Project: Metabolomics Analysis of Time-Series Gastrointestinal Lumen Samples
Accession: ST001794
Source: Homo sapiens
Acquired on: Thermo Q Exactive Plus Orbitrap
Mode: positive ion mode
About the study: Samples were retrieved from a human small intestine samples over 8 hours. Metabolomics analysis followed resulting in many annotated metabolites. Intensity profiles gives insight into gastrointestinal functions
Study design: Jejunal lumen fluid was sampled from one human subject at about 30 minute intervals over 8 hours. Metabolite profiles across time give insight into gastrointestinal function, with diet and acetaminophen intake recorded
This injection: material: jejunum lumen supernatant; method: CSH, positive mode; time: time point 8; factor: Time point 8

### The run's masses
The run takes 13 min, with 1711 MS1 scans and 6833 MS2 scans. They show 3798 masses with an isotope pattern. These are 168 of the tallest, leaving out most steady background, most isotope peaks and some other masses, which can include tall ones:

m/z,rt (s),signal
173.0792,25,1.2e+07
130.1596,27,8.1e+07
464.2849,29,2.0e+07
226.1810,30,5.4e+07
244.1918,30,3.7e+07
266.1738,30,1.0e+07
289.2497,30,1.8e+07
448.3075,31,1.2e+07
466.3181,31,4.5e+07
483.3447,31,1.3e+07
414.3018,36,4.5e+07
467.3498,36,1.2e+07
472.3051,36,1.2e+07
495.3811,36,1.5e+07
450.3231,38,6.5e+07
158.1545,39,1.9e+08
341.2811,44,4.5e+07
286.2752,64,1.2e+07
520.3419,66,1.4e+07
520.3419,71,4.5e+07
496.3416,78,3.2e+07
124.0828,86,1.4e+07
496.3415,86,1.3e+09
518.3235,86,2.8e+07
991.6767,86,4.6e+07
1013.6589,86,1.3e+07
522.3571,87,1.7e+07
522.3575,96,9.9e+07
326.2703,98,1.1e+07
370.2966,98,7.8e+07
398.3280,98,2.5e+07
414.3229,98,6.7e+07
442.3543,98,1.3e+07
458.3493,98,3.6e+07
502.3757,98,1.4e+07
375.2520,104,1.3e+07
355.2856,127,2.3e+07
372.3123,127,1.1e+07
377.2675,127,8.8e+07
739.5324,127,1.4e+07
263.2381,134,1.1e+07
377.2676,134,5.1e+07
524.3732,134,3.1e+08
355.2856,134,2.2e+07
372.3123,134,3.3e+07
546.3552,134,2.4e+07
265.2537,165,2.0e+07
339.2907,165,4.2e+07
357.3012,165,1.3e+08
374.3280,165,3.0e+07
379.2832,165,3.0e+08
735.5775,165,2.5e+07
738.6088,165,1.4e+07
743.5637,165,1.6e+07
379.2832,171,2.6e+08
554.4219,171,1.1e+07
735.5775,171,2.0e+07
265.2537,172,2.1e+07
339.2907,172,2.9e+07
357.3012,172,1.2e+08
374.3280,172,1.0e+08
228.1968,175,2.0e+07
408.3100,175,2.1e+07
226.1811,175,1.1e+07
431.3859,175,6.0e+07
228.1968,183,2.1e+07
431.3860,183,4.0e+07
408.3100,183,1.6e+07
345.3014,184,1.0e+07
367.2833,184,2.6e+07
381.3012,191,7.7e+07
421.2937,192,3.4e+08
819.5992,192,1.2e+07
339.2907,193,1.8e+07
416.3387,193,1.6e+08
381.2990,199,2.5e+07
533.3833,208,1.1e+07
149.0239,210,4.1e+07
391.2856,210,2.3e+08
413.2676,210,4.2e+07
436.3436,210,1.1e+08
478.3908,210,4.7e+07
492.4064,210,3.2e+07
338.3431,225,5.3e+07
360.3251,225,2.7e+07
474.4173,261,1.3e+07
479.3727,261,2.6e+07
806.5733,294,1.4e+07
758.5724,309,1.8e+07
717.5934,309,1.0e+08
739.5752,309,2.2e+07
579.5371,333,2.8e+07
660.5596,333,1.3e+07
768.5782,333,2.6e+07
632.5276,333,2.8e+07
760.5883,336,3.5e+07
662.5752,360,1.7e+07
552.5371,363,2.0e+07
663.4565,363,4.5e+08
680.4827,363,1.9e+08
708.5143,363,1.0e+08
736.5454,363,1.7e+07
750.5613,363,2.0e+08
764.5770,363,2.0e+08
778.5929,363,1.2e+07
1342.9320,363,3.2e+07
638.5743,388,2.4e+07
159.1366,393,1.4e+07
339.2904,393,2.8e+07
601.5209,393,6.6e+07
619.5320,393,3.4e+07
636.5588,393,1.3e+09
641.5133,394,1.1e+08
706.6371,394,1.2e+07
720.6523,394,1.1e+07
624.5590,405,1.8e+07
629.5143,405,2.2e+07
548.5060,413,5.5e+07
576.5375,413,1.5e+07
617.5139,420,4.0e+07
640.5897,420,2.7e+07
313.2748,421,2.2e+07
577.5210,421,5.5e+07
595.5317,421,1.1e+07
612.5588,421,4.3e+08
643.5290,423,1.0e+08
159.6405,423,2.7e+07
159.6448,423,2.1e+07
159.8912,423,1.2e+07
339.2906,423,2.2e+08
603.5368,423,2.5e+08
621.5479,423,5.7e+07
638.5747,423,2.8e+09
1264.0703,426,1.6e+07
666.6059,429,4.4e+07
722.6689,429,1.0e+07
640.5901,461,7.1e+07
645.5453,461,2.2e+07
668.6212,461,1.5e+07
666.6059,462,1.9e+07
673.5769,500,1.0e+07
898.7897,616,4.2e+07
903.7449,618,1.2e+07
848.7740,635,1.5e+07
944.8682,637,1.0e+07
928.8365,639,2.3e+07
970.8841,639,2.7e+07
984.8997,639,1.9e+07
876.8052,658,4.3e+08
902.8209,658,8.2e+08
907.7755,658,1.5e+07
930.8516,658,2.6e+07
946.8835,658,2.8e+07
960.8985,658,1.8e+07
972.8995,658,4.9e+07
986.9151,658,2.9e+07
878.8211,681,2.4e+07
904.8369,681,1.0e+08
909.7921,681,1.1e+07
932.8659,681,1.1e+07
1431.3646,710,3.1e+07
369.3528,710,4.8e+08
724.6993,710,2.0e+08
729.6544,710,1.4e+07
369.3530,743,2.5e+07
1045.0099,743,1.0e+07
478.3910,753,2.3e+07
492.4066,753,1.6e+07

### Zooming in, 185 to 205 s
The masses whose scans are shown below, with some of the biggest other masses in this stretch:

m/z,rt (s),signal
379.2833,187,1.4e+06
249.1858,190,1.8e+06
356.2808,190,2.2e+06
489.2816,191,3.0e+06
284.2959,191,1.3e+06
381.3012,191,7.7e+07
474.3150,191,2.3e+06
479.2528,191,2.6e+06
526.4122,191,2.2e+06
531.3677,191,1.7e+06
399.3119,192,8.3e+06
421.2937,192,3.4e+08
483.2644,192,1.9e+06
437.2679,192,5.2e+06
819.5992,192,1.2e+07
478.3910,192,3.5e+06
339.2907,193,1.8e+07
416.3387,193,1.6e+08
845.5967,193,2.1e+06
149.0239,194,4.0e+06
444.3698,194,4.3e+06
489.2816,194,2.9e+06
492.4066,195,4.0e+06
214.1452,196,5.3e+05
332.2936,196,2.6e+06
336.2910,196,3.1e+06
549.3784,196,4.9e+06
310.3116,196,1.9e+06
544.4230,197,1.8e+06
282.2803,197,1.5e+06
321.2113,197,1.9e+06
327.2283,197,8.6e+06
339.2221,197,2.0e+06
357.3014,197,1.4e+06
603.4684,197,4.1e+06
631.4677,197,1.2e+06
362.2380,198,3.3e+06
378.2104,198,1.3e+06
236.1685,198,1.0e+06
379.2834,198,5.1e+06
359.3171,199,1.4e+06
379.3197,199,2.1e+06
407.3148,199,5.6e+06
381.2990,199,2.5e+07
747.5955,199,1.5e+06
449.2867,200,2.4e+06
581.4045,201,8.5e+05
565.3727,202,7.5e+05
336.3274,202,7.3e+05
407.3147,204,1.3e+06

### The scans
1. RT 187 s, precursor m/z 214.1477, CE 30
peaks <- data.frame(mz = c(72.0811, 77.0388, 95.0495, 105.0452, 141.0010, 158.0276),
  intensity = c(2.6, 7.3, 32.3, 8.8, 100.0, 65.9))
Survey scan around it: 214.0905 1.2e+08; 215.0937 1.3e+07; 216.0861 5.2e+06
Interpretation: No annotation. The spectrum may be mixed.

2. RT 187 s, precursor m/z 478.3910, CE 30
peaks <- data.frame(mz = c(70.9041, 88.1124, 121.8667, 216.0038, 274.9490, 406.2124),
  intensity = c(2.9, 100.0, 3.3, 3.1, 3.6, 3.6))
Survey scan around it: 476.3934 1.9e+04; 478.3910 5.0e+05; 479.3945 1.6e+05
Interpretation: Best ion formula, uncertain: C29H52NO4+. (p = 0.85). Likely class: Steroids and steroid derivatives.
Fragment ions: m/z 88.1124 C5H14N+

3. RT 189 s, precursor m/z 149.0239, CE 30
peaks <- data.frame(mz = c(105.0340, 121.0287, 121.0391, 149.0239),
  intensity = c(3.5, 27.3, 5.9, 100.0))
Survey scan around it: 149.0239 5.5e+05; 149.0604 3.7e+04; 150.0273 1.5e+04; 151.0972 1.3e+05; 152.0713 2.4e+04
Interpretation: The ion is C8H5O3+. May be an in-source fragment. (p = 0.95).
Fragment ions: m/z 105.0340 C7H5O+; m/z 121.0287 C7H5O2+; m/z 149.0239 precursor

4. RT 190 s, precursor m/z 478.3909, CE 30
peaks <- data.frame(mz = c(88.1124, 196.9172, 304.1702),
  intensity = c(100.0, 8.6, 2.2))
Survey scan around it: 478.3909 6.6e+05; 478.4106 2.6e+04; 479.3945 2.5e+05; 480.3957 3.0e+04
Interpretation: Best ion formula, uncertain: C29H52NO4+. (p = 0.67).
Fragment ions: m/z 88.1124 C5H14N+

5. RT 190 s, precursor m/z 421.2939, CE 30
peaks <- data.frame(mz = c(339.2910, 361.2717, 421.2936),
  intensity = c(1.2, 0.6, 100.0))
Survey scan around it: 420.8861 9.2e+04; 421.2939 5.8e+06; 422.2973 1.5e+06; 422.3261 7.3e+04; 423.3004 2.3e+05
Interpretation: Best ion formula, uncertain: C23H42NaO5+.
Fragment ions: m/z 339.2910 C21H39O3+; m/z 361.2717 C21H38NaO3+; m/z 421.2936 precursor

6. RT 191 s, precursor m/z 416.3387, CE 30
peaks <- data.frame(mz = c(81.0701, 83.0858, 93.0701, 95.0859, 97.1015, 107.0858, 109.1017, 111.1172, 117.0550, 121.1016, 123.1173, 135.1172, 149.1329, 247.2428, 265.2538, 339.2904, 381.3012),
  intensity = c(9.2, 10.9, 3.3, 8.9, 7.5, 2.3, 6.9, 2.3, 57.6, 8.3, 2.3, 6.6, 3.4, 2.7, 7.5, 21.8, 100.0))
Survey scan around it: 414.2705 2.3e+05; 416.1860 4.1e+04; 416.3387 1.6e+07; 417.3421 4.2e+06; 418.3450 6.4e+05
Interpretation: Appears at about the same time as scan 5, and the two masses fit one molecule, C23H42O5, as [M+Na]+ there and [M+NH4]+ here. So this ion is probably C23H46NO5+.
Fragment ions: m/z 81.0701 C6H9+; m/z 83.0858 C6H11+; m/z 95.0859 C7H11+; m/z 97.1015 C7H13+; m/z 109.1017 C8H13+; m/z 117.0550 C5H9O3+; m/z 121.1016 C9H13+; m/z 135.1172 C10H15+; m/z 265.2538 C18H33O+; m/z 339.2904 C21H39O3+; m/z 381.3012 C23H41O4+

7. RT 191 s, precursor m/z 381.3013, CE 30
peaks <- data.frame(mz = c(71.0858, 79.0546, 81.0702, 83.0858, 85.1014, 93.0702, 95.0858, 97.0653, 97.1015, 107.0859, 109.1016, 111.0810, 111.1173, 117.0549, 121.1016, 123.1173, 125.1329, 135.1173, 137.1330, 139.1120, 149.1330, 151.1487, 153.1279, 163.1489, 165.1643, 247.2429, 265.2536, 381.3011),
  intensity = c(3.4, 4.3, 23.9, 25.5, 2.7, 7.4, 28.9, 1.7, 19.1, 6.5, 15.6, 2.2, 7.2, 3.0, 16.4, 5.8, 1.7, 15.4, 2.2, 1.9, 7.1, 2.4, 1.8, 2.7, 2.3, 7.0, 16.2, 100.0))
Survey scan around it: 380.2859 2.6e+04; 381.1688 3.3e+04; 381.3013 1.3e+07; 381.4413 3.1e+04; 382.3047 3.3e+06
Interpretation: The ion is C23H41O4+. (p = 1.00).
Fragment ions: m/z 71.0858 C5H11+; m/z 79.0546 C6H7+; m/z 81.0702 C6H9+; m/z 83.0858 C6H11+; m/z 85.1014 C6H13+; m/z 93.0702 C7H9+; m/z 95.0858 C7H11+; m/z 97.0653 C6H9O+; m/z 97.1015 C7H13+; m/z 107.0859 C8H11+; m/z 109.1016 C8H13+; m/z 111.0810 C7H11O+; m/z 111.1173 C8H15+; m/z 117.0549 C5H9O3+; m/z 121.1016 C9H13+; m/z 123.1173 C9H15+; m/z 125.1329 C9H17+; m/z 135.1173 C10H15+; m/z 137.1330 C10H17+; m/z 139.1120 C9H15O+; m/z 149.1330 C11H17+; m/z 151.1487 C11H19+; m/z 153.1279 C10H17O+; m/z 163.1489 C12H19+; m/z 165.1643 C12H21+; m/z 247.2429 C18H31+; m/z 265.2536 C18H33O+; m/z 381.3011 precursor

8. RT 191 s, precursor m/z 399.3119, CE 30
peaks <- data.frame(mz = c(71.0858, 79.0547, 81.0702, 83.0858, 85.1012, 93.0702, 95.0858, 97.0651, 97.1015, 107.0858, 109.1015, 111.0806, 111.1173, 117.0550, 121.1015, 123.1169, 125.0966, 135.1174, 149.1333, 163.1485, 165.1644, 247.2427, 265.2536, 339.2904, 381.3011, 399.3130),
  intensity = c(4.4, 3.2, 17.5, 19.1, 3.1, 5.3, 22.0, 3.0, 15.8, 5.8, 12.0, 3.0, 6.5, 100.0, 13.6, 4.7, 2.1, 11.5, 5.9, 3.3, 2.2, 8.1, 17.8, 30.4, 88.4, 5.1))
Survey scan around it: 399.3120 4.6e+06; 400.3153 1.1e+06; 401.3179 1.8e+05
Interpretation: Appears at about the same time as scan 5, and the two masses fit one molecule, C23H42O5, as [M+Na]+ there and [M+H]+ here. The ion is then C23H43O5+.
Fragment ions: m/z 71.0858 C5H11+; m/z 81.0702 C6H9+; m/z 83.0858 C6H11+; m/z 93.0702 C7H9+; m/z 95.0858 C7H11+; m/z 97.1015 C7H13+; m/z 107.0858 C8H11+; m/z 109.1015 C8H13+; m/z 111.1173 C8H15+; m/z 117.0550 C5H9O3+; m/z 121.1015 C9H13+; m/z 123.1169 C9H15+; m/z 135.1174 C10H15+; m/z 149.1333 C11H17+; m/z 247.2427 C18H31+; m/z 265.2536 C18H33O+; m/z 339.2904 C21H39O3+; m/z 381.3011 C23H41O4+; m/z 399.3130 precursor

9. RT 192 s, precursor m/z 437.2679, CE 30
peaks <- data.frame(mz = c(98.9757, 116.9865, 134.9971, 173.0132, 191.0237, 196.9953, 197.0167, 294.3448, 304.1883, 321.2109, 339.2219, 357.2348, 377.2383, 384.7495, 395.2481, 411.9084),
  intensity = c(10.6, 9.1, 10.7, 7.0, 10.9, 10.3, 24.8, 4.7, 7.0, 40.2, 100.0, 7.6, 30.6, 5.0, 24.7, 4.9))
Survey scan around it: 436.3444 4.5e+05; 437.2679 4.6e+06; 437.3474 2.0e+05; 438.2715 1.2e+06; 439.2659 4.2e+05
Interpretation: Comes out with scan 5, and the two masses fit one molecule, C23H42O5, as [M+Na]+ there and [M+K]+ here. The ion is then C23H42KO5+.

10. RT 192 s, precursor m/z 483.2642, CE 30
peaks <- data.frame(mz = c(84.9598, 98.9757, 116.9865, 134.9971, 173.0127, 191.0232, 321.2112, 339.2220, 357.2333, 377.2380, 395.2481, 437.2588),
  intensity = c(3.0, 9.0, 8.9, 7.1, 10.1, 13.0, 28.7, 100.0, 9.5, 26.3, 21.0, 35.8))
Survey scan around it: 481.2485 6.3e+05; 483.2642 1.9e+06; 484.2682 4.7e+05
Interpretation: Mass differences fit CH2O2 to 437.2588, C6H10O5 to 321.2112.

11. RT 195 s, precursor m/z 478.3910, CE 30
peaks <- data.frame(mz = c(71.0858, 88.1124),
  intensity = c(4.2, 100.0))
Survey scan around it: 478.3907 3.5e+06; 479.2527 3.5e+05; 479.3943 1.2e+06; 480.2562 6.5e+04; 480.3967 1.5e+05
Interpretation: Best ion formula, uncertain: C29H52NO4+. (p = 0.74).
Fragment ions: m/z 71.0858 C5H11+; m/z 88.1124 C5H14N+

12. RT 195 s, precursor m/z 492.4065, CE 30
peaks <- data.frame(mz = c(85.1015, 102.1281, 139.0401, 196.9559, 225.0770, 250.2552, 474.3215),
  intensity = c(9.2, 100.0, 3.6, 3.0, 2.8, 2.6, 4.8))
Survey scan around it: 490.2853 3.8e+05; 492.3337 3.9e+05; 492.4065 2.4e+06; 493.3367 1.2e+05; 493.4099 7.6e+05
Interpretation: Best ion formula, uncertain: C30H54NO4+. (p = 0.50).
Fragment ions: m/z 85.1015 C6H13+; m/z 102.1281 C6H16N+

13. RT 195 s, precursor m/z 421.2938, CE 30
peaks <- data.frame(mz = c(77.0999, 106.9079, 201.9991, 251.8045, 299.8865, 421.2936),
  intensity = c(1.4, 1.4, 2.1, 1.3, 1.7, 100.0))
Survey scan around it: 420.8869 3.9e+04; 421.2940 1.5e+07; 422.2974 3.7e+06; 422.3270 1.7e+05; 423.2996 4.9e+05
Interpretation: The ion is C23H42NaO5+. This ion alone may not settle the call.

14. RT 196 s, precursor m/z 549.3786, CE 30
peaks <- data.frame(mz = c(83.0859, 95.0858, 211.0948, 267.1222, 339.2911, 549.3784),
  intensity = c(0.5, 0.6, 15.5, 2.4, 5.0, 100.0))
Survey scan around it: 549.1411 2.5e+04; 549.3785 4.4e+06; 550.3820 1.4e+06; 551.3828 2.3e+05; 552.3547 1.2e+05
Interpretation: Best ion formula, uncertain: C30H54NaO7+.
Fragment ions: m/z 211.0948 C9H16NaO4+; m/z 267.1222 C12H20NaO5+; m/z 339.2911 C21H39O3+; m/z 549.3784 precursor

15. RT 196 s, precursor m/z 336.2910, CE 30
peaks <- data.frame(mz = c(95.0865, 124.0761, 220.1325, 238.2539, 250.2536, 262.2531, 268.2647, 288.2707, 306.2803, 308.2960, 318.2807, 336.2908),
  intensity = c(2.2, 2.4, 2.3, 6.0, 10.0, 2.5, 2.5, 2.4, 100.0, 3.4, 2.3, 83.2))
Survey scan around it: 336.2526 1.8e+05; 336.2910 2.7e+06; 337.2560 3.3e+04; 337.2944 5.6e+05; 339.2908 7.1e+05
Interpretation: The ion is C21H38NO2+. (p = 0.97).
Fragment ions: m/z 238.2539 C16H32N+; m/z 250.2536 C17H32N+; m/z 306.2803 C20H36NO+; m/z 336.2908 precursor

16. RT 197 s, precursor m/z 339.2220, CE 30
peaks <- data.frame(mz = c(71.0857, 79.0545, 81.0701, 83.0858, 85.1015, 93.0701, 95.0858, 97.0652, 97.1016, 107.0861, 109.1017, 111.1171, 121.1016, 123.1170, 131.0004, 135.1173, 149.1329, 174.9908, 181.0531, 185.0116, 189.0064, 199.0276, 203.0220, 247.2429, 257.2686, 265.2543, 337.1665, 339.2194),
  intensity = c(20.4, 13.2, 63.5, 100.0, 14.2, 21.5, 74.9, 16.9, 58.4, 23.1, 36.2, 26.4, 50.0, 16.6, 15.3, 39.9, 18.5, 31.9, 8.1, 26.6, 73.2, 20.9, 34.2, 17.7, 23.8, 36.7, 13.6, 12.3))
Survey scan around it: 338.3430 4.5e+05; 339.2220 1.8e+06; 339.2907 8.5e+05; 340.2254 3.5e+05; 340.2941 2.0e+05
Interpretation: By mass alone: 149.1329 C11H17+, 135.1173 C10H15+, 123.1170 C9H15+, 121.1016 C9H13+, 111.1171 C8H15+, 109.1017 C8H13+, 107.0861 C8H11+, 97.1016 C7H13+, 97.0652 C6H9O+, 95.0858 C7H11+, 93.0701 C7H9+, 85.1015 C6H13+, 83.0858 C6H11+, 81.0701 C6H9+, 79.0545 C6H7+, 71.0857 C5H11+.

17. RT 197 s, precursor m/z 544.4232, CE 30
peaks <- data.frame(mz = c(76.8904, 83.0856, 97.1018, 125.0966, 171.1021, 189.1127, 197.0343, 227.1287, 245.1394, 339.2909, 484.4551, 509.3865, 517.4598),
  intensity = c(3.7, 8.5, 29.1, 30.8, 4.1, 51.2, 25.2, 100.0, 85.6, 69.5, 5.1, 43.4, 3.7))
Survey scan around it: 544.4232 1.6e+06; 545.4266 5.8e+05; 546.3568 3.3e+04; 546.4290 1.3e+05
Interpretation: The ion is C30H58NO7+. (p = 1.00).
Fragment ions: m/z 83.0856 C6H11+; m/z 97.1018 C7H13+; m/z 125.0966 C8H13O+; m/z 171.1021 C9H15O3+; m/z 189.1127 C9H17O4+; m/z 227.1287 C12H19O4+; m/z 245.1394 C12H21O5+; m/z 339.2909 C21H39O3+; m/z 509.3865 C30H53O6+

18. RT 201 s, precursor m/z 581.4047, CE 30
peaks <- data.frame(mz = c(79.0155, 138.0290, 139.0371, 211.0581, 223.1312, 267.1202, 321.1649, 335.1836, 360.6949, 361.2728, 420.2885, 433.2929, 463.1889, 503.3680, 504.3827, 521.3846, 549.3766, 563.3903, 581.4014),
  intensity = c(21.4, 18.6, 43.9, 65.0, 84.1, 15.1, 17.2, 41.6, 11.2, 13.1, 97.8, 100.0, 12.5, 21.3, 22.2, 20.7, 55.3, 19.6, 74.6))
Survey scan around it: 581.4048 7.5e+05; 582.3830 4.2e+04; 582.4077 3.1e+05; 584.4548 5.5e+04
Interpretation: Not annotated.

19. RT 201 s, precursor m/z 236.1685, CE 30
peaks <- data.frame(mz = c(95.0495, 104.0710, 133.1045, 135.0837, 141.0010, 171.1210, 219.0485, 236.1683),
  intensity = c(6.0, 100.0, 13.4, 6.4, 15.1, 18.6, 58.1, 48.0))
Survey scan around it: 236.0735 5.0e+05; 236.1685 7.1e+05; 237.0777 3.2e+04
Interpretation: By mass alone: 104.0710 C4H10NO2+.

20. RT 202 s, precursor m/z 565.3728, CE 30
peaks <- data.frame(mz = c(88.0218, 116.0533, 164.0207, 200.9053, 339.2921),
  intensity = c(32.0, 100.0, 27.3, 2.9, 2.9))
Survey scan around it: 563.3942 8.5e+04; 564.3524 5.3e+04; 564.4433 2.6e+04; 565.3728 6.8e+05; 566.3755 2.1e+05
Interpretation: Formula candidates: C28H57N2O5S2+ 0.65. Assuming C28H57N2O5S2+: assigned product ions: 164.0207 C5H10NOS2+, 116.0533 C5H10NS+, 88.0218 C3H6NS+.

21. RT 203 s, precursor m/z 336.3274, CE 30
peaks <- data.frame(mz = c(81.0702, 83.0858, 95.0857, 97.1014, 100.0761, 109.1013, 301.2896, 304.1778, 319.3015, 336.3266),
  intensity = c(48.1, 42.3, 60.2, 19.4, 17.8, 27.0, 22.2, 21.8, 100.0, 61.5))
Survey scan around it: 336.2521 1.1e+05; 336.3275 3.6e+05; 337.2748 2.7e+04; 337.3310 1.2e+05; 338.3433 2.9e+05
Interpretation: The ion is C22H42NO+. (p = 0.99).
Fragment ions: m/z 81.0702 C6H9+; m/z 83.0858 C6H11+; m/z 95.0857 C7H11+; m/z 97.1014 C7H13+; m/z 100.0761 C5H10NO+; m/z 109.1013 C8H13+; m/z 301.2896 C22H37+; m/z 319.3015 C22H39O+; m/z 336.3266 precursor

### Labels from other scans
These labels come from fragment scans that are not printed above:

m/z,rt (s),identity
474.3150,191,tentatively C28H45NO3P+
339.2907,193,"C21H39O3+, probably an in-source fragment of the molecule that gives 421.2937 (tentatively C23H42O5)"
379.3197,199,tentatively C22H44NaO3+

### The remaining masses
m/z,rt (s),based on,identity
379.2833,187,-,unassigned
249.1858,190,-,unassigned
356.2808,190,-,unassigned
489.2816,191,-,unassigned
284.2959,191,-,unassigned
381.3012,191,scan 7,C23H41O4+
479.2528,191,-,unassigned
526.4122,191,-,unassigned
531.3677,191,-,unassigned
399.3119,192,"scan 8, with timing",probably [M+H]+ of the molecule that gives 421.2937 (tentatively C23H42O5)
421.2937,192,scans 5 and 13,"tentatively C23H42NaO5+, which with 399.3119, 416.3387, 437.2679, 819.5992 and 339.2907 fits [M+Na]+ of C23H42O5"
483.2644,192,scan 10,unassigned
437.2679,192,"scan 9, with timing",probably [M+K]+ of the molecule that gives 421.2937 (tentatively C23H42O5)
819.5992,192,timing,probably [2M+Na]+ of the molecule that gives 421.2937 (tentatively C23H42O5)
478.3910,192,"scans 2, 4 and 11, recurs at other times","tentatively C29H52NO4+ (perhaps background, or a peak's tail)"
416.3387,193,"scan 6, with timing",probably [M+NH4]+ of the molecule that gives 421.2937 (tentatively C23H42O5)
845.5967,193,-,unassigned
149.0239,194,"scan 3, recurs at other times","C8H5O3+ (perhaps background, or a peak's tail)"
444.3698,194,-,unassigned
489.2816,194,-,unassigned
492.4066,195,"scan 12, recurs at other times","tentatively C30H54NO4+ (perhaps background, or a peak's tail)"
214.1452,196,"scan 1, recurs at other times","unassigned (perhaps background, or a peak's tail)"
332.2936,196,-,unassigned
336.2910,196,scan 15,C21H38NO2+
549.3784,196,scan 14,tentatively C30H54NaO7+
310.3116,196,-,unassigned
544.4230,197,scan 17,C30H58NO7+
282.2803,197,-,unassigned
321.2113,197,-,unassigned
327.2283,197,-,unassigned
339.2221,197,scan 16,unassigned
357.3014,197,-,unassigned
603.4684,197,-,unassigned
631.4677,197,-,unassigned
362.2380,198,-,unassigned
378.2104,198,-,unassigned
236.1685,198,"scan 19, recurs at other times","unassigned (perhaps background, or a peak's tail)"
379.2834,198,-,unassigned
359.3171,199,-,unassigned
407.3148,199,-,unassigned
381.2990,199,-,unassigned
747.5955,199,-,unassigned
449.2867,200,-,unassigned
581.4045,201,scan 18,unassigned
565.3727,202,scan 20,unassigned
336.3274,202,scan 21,C22H42NO+
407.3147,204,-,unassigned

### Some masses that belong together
- At 192 s, 6 masses probably come from one molecule, C23H42O5: 421.2937 [M+Na]+, 399.3119 [M+H]+, 416.3387 [M+NH4]+, 437.2679 [M+K]+, 819.5992 [2M+Na]+ and 339.2907 fragment.